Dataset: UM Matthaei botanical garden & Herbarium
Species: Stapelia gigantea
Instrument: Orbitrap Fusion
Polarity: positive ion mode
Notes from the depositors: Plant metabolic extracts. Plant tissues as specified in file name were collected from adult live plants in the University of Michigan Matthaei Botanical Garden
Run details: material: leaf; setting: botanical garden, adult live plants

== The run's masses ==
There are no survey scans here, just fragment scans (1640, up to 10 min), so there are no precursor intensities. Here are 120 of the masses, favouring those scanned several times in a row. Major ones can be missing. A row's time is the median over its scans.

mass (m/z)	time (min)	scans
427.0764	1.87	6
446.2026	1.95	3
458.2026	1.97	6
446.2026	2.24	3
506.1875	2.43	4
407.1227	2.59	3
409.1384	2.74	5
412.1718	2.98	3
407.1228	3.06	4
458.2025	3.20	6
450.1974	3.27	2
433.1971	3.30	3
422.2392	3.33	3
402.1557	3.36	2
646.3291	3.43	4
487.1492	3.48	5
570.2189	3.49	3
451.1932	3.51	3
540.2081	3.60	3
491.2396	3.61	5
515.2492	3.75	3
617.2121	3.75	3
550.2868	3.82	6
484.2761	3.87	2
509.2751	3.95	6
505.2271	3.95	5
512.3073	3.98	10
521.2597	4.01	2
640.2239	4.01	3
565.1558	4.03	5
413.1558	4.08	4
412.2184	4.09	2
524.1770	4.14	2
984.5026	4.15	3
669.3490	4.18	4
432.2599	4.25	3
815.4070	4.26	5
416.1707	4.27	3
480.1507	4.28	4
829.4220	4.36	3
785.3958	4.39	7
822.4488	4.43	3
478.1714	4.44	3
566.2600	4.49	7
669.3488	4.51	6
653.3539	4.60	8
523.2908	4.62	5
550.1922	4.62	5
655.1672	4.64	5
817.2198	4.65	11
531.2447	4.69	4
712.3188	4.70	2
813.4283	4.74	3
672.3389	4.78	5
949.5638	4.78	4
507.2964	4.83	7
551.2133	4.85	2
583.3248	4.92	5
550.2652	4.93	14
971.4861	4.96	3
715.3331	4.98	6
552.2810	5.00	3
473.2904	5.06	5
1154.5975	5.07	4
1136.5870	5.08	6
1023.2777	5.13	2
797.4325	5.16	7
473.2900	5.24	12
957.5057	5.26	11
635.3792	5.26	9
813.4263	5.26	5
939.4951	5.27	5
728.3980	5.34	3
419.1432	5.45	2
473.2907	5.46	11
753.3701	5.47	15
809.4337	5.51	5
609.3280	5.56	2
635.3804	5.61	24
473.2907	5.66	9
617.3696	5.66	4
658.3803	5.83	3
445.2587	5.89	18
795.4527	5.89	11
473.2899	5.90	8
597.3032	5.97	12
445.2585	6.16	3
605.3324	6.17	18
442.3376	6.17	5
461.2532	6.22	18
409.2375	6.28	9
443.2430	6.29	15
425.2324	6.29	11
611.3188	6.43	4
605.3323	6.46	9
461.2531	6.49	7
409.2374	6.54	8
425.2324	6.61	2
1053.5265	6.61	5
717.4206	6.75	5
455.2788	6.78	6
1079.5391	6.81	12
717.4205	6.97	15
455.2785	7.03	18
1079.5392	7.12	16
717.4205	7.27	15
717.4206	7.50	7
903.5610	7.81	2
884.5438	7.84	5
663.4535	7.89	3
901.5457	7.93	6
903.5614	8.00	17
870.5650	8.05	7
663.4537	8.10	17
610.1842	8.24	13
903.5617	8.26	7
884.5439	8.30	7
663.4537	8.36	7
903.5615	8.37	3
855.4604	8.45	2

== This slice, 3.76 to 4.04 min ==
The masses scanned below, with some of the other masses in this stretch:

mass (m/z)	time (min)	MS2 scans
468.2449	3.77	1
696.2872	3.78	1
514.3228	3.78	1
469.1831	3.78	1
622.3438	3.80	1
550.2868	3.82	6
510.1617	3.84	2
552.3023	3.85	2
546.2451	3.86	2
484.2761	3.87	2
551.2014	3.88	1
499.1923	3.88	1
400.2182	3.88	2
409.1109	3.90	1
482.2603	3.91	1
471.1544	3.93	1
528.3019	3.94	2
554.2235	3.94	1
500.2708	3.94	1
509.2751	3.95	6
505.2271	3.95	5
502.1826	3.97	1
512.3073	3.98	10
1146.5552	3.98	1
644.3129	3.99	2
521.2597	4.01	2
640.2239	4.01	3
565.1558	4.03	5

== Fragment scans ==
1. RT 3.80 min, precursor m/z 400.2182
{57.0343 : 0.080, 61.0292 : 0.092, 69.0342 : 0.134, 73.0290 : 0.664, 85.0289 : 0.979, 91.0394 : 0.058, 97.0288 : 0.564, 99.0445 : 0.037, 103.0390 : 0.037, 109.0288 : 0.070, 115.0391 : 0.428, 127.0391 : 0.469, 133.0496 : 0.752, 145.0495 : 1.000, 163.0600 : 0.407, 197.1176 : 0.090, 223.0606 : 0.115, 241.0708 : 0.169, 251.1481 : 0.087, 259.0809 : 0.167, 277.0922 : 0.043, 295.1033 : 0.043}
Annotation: Ion C16H34NO10+, likely [M+NH4]+ of C16H30O10; structure open. Class: Fatty Acyls.
Peak formulas, by exact mass:
  57.0343 C3H5O+
  61.0292 C2H5O2+
  69.0342 C4H5O+
  73.0290 C3H5O2+
  85.0289 C4H5O2+
  91.0394 C3H7O3+
  97.0288 C5H5O2+
  109.0288 C6H5O2+
  115.0391 C5H7O3+
  127.0391 C6H7O3+
  133.0496 C5H9O4+
  145.0495 C6H9O4+
  163.0600 C6H11O5+
  197.1176 C11H17O3+
  251.1481 C11H23O6+ loss of C5H11NO4
Structure candidates for C16H30O10 [M+NH4]+, most likely first:
  CC(C)CCOC1OC(COC2OCC(O)C(O)C2O)C(O)C(O)C1O: 0.10
  CCCCCOC1OC(COC2OCC(O)C(O)C2O)C(O)C(O)C1O (in silico): 0.08
  none of these: 0.82

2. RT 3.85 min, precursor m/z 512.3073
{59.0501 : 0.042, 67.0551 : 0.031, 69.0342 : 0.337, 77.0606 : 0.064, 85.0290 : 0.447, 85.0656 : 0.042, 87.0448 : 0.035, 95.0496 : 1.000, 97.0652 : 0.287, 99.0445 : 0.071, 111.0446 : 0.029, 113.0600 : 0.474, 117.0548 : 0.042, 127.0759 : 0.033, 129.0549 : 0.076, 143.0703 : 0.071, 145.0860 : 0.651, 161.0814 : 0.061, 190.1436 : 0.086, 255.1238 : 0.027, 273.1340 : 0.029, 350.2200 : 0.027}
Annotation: Ion C23H46NO11+, likely [M+NH4]+ of C23H42O11; structure open.
Peak formulas, by exact mass:
  59.0501 C3H7O+
  69.0342 C4H5O+
  77.0606 C3H9O2+
  85.0290 C4H5O2+
  85.0656 C5H9O+
  95.0496 C6H7O+
  97.0652 C6H9O+
  99.0445 C5H7O2+
  113.0600 C6H9O2+
  117.0548 C5H9O3+
  129.0549 C6H9O3+
  143.0703 C7H11O3+
  145.0860 C7H13O3+
  161.0814 C7H13O4+
  190.1436 C9H20NO3+

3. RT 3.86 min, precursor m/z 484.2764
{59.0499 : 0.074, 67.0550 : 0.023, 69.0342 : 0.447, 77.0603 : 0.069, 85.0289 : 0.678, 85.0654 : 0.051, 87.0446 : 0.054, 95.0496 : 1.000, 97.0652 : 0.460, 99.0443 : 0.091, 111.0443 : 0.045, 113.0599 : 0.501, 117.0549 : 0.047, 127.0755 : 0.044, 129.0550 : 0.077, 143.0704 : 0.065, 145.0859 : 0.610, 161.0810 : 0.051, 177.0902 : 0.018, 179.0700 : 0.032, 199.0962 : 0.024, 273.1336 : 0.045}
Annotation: Ion C21H42NO11+, likely [M+NH4]+ of C21H38O11; structure open.
Peak formulas, by exact mass:
  59.0499 C3H7O+
  69.0342 C4H5O+
  77.0603 C3H9O2+
  85.0289 C4H5O2+
  85.0654 C5H9O+
  87.0446 C4H7O2+
  95.0496 C6H7O+
  97.0652 C6H9O+
  99.0443 C5H7O2+
  111.0443 C6H7O2+
  113.0599 C6H9O2+
  117.0549 C5H9O3+
  127.0755 C7H11O2+
  129.0550 C6H9O3+
  143.0704 C7H11O3+
  145.0859 C7H13O3+
  161.0810 C7H13O4+

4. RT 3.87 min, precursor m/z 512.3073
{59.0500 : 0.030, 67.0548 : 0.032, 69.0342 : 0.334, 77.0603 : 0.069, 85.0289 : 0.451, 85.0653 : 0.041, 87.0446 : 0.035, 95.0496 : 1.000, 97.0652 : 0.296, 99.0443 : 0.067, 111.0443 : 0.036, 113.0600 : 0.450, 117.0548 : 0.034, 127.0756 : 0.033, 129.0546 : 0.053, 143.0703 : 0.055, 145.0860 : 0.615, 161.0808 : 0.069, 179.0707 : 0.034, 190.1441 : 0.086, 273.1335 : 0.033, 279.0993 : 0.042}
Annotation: Ion C23H46NO11+, likely [M+NH4]+ of C23H42O11; structure open.
Peak formulas, by exact mass:
  69.0342 C4H5O+
  77.0603 C3H9O2+
  85.0289 C4H5O2+
  85.0653 C5H9O+
  95.0496 C6H7O+
  97.0652 C6H9O+
  99.0443 C5H7O2+
  113.0600 C6H9O2+
  129.0546 C6H9O3+
  143.0703 C7H11O3+
  145.0860 C7H13O3+
  161.0808 C7H13O4+
  190.1441 C9H20NO3+

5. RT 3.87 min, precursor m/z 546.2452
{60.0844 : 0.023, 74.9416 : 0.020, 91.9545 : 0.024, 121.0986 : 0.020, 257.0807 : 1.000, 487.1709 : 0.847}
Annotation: Neutral losses: C3H9N to 487.1709. Tentative formulas, best first: C25H41NO10P+ 0.35; C30H37NNaO7+ 0.12.

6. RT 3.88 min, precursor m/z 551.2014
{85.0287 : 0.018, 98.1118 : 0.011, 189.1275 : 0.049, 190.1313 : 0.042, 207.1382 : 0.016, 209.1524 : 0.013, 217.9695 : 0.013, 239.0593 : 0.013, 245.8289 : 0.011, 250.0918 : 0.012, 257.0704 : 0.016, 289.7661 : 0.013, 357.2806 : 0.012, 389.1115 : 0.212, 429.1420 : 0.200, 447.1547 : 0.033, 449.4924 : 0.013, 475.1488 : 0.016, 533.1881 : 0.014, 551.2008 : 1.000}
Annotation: Fragments with one fitting formula: 85.0287 C4H5O2+. Tentative formulas, best first: C21H35N4O11S+ 0.12; C27H32N2NaO9+ 0.09.

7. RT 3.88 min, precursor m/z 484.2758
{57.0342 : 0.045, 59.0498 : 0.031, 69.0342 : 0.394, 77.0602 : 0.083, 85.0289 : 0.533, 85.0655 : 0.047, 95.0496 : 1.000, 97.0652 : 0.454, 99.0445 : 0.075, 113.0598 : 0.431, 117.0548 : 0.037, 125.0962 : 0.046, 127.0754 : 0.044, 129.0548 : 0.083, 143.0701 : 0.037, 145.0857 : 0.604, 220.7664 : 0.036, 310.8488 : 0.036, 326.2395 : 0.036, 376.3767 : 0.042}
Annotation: Ion C21H42NO11+, likely [M+NH4]+ of C21H38O11; structure open.
Peak formulas, by exact mass:
  57.0342 C3H5O+
  69.0342 C4H5O+
  77.0602 C3H9O2+
  85.0289 C4H5O2+
  85.0655 C5H9O+
  95.0496 C6H7O+
  97.0652 C6H9O+
  99.0445 C5H7O2+
  113.0598 C6H9O2+
  125.0962 C8H13O+
  127.0754 C7H11O2+
  129.0548 C6H9O3+
  145.0857 C7H13O3+

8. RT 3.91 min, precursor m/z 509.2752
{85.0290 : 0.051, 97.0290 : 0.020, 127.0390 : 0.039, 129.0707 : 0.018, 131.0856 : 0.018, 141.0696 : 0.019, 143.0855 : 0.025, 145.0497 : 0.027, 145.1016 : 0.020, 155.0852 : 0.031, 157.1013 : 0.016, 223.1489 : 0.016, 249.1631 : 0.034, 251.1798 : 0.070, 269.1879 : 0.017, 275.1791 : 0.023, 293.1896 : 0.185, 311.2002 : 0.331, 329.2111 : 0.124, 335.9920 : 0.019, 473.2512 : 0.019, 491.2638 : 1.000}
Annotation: Ion formula probably C27H41O9+.
Peak formulas, by exact mass:
  85.0290 C4H5O2+
  251.1798 C19H23+
  311.2002 C21H27O2+ loss of C6H14O7
  329.2111 C21H29O3+ loss of C6H12O6
  491.2638 C27H39O8+ loss of H2O
Structure candidates for C27H40O9 [M+H]+, most likely first:
  CC(=O)C1CCC2(O)C3C(=O)C=C4CC(OC5OC(CO)C(O)C(O)C5O)CCC4(C)C3CCC12C: 0.10
  none of these: 0.90

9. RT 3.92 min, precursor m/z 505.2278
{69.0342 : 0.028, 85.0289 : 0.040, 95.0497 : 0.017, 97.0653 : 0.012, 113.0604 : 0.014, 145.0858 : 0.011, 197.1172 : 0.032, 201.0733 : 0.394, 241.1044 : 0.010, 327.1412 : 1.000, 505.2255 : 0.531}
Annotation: Ion formula probably C21H38NaO12+. This ion alone may not settle the call.
Peak formulas, by exact mass:
  85.0289 C4H5O2+
  201.0733 C7H14NaO5+
  327.1412 C14H24NaO7+ loss of C7H14O5
  505.2255 precursor

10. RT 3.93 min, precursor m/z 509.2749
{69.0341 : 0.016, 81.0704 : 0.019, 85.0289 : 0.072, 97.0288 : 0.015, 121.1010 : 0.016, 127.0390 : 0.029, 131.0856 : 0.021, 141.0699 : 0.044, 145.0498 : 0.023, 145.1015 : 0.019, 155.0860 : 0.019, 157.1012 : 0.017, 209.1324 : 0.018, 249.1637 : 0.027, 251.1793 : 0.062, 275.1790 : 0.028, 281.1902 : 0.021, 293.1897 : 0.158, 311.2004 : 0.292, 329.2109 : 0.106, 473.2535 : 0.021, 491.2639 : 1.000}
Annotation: Ion formula probably C27H41O9+.
Peak formulas, by exact mass:
  85.0289 C4H5O2+
  141.0699 C11H9+
  251.1793 C19H23+
  311.2004 C21H27O2+ loss of C6H14O7
  329.2109 C21H29O3+ loss of C6H12O6
  491.2639 C27H39O8+ loss of H2O
Structure candidates for C27H40O9 [M+H]+, most likely first:
  CC(=O)C1CCC2(O)C3C(=O)C=C4CC(OC5OC(CO)C(O)C(O)C5O)CCC4(C)C3CCC12C: 0.10
  none of these: 0.90

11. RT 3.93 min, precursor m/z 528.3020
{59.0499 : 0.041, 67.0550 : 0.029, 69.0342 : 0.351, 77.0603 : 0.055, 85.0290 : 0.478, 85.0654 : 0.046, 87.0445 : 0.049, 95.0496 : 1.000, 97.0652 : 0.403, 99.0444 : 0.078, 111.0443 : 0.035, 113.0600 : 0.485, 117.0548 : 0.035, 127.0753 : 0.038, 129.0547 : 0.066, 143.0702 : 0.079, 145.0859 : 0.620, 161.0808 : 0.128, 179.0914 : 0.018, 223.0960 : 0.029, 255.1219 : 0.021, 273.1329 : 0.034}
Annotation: Ion C23H46NO12+, likely [M+NH4]+ of C23H42O12; structure open.
Peak formulas, by exact mass:
  59.0499 C3H7O+
  69.0342 C4H5O+
  77.0603 C3H9O2+
  85.0290 C4H5O2+
  85.0654 C5H9O+
  87.0445 C4H7O2+
  95.0496 C6H7O+
  97.0652 C6H9O+
  99.0444 C5H7O2+
  113.0600 C6H9O2+
  129.0547 C6H9O3+
  143.0702 C7H11O3+
  145.0859 C7H13O3+
  161.0808 C7H13O4+

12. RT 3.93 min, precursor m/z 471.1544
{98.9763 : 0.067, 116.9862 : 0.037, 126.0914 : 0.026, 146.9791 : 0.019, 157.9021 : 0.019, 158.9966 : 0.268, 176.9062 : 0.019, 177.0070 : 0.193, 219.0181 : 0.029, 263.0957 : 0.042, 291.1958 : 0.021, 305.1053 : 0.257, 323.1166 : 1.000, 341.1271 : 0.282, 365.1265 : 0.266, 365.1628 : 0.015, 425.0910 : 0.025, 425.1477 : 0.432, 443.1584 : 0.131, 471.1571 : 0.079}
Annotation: Neutral losses: CO to 443.1584, CH2O2 to 425.1477. Tentative formulas, best first: C19H27N4O8S+ 0.15.

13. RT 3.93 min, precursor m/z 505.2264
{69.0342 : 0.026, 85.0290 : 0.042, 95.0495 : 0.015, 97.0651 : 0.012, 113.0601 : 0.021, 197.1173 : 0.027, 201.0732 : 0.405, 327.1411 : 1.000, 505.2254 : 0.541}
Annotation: Ion formula probably C21H38NaO12+. This ion alone may not settle the call.
Peak formulas, by exact mass:
  85.0290 C4H5O2+
  201.0732 C7H14NaO5+
  327.1411 C14H24NaO7+ loss of C7H14O5
  505.2254 precursor

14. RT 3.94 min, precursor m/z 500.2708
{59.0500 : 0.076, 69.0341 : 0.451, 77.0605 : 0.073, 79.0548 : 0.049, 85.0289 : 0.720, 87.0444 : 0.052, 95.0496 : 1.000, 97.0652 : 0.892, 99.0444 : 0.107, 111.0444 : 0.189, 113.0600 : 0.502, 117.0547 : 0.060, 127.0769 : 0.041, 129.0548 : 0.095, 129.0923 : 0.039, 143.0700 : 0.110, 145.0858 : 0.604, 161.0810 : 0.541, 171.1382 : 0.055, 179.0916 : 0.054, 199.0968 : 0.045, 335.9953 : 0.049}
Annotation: Ion formula probably C21H42NO12+.
Peak formulas, by exact mass:
  59.0500 C3H7O+
  69.0341 C4H5O+
  77.0605 C3H9O2+
  79.0548 C6H7+
  85.0289 C4H5O2+
  87.0444 C4H7O2+
  95.0496 C6H7O+
  97.0652 C6H9O+
  99.0444 C5H7O2+
  111.0444 C6H7O2+
  113.0600 C6H9O2+
  117.0547 C5H9O3+
  129.0548 C6H9O3+
  143.0700 C7H11O3+
  145.0858 C7H13O3+
  161.0810 C7H13O4+
  171.1382 C10H19O2+
  179.0916 C7H15O5+
  199.0968 C10H15O4+

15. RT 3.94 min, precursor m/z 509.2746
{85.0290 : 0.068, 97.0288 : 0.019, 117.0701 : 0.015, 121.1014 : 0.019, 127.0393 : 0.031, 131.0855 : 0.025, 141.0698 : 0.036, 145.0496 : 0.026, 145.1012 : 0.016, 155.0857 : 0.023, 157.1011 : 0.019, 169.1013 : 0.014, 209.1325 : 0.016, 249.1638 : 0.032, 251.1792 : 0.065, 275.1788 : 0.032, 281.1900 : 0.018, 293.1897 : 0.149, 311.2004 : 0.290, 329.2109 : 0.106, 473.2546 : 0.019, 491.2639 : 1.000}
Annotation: Ion formula probably C27H41O9+.
Peak formulas, by exact mass:
  85.0290 C4H5O2+
  251.1792 C19H23+
  311.2004 C21H27O2+ loss of C6H14O7
  329.2109 C21H29O3+ loss of C6H12O6
  491.2639 C27H39O8+ loss of H2O
Structure candidates for C27H40O9 [M+H]+, most likely first:
  CC(=O)C1CCC2(O)C3C(=O)C=C4CC(OC5OC(CO)C(O)C(O)C5O)CCC4(C)C3CCC12C: 0.10
  none of these: 0.90

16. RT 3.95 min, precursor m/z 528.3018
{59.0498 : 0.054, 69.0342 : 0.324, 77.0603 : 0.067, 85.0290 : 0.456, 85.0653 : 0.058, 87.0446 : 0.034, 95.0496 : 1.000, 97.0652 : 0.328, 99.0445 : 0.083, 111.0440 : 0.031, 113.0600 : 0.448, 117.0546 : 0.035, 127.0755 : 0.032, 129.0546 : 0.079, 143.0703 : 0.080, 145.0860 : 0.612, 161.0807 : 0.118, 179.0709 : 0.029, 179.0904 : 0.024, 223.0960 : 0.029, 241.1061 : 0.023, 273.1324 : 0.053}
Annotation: Ion C23H46NO12+, likely [M+NH4]+ of C23H42O12; structure open.
Peak formulas, by exact mass:
  59.0498 C3H7O+
  69.0342 C4H5O+
  77.0603 C3H9O2+
  85.0290 C4H5O2+
  85.0653 C5H9O+
  95.0496 C6H7O+
  97.0652 C6H9O+
  99.0445 C5H7O2+
  113.0600 C6H9O2+
  129.0546 C6H9O3+
  143.0703 C7H11O3+
  145.0860 C7H13O3+
  161.0807 C7H13O4+
  273.1324 C13H21O6+

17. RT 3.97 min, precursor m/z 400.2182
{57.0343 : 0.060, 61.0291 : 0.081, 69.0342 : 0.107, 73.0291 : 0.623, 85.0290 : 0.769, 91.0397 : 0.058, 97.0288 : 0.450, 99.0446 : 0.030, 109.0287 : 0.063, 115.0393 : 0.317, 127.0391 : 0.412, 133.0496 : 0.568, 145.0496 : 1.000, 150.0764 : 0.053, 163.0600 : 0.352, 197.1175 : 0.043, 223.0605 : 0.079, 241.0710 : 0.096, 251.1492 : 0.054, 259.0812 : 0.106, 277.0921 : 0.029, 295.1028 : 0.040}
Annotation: Ion C16H34NO10+, likely [M+NH4]+ of C16H30O10; structure open.
Peak formulas, by exact mass:
  57.0343 C3H5O+
  61.0291 C2H5O2+
  69.0342 C4H5O+
  73.0291 C3H5O2+
  85.0290 C4H5O2+
  91.0397 C3H7O3+
  97.0288 C5H5O2+
  109.0287 C6H5O2+
  115.0393 C5H7O3+
  127.0391 C6H7O3+
  133.0496 C5H9O4+
  145.0496 C6H9O4+
  150.0764 C5H12NO4+
  163.0600 C6H11O5+
  197.1175 C11H17O3+
  251.1492 C11H23O6+ loss of C5H11NO4
Structure candidates for C16H30O10 [M+NH4]+, most likely first:
  CC(C)CCOC1OC(COC2OCC(O)C(O)C2O)C(O)C(O)C1O: 0.10
  CCCCCOC1OC(COC2OCC(O)C(O)C2O)C(O)C(O)C1O (in silico): 0.08
  none of these: 0.82

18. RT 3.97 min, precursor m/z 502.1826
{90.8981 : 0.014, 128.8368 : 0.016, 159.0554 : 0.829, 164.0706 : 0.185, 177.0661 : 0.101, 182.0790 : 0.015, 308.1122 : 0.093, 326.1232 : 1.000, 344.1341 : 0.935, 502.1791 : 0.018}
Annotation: Tentative formulas, best first: C24H28N3O9+ 0.12.

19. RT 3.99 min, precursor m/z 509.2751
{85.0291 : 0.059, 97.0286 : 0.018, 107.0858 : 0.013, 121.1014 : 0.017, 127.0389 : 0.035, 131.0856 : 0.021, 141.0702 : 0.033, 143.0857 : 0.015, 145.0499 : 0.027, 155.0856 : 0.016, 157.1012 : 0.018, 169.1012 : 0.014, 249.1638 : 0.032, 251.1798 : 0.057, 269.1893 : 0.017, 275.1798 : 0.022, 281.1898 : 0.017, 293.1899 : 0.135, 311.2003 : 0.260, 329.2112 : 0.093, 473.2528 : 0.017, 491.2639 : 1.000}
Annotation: Ion formula probably C27H41O9+.
Peak formulas, by exact mass:
  85.0291 C4H5O2+
  251.1798 C19H23+
  311.2003 C21H27O2+ loss of C6H14O7
  329.2112 C21H29O3+ loss of C6H12O6
  491.2639 C27H39O8+ loss of H2O
Structure candidates for C27H40O9 [M+H]+, most likely first:
  CC(=O)C1CCC2(O)C3C(=O)C=C4CC(OC5OC(CO)C(O)C(O)C5O)CCC4(C)C3CCC12C: 0.10
  none of these: 0.90

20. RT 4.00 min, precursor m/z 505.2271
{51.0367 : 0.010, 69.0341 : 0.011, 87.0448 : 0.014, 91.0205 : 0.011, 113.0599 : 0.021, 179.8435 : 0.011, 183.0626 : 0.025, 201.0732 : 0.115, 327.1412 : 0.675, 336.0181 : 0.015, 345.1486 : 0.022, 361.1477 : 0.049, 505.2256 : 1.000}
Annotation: Ion formula probably C21H38NaO12+. This ion alone may not settle the call.
Peak formulas, by exact mass:
  201.0732 C7H14NaO5+
  327.1412 C14H24NaO7+ loss of C7H14O5
  361.1477 C14H26NaO9+ loss of C7H12O3
  505.2256 precursor

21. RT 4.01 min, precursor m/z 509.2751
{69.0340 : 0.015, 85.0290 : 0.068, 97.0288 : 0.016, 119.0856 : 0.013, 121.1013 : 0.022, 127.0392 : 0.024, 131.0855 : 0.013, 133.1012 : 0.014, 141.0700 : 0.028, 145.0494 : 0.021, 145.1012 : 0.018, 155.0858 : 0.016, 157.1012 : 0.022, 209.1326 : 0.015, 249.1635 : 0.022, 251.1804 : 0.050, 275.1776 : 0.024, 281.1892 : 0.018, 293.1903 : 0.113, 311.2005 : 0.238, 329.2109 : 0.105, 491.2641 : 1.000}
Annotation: Ion formula probably C27H41O9+.
Peak formulas, by exact mass:
  85.0290 C4H5O2+
  251.1804 C19H23+
  311.2005 C21H27O2+ loss of C6H14O7
  329.2109 C21H29O3+ loss of C6H12O6
  491.2641 C27H39O8+ loss of H2O
Structure candidates for C27H40O9 [M+H]+, most likely first:
  CC(=O)C1CCC2(O)C3C(=O)C=C4CC(OC5OC(CO)C(O)C(O)C5O)CCC4(C)C3CCC12C: 0.10
  none of these: 0.90

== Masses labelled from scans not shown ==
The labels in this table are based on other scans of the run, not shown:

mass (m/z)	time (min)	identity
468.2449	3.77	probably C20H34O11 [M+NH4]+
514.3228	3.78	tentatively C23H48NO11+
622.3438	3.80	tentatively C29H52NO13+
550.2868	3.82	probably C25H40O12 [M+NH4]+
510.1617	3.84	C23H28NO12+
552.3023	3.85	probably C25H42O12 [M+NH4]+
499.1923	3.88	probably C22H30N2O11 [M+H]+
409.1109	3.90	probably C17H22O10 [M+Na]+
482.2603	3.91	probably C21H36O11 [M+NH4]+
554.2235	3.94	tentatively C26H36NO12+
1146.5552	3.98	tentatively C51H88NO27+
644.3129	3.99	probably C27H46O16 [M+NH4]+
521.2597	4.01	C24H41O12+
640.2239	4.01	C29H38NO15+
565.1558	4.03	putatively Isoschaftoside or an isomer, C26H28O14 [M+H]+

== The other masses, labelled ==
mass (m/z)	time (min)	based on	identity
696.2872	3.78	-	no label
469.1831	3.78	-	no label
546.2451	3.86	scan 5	no label
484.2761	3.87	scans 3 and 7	probably C21H38O11 [M+NH4]+
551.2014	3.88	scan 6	no label
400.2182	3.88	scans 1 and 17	probably C16H30O10 [M+NH4]+
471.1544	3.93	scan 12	no label
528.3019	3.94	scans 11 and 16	probably C23H42O12 [M+NH4]+
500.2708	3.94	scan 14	tentatively C21H42NO12+
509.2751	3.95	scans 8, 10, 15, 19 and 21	tentatively C27H41O9+
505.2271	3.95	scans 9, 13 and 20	tentatively C21H38NaO12+
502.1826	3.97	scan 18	no label
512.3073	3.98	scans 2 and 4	probably C23H42O11 [M+NH4]+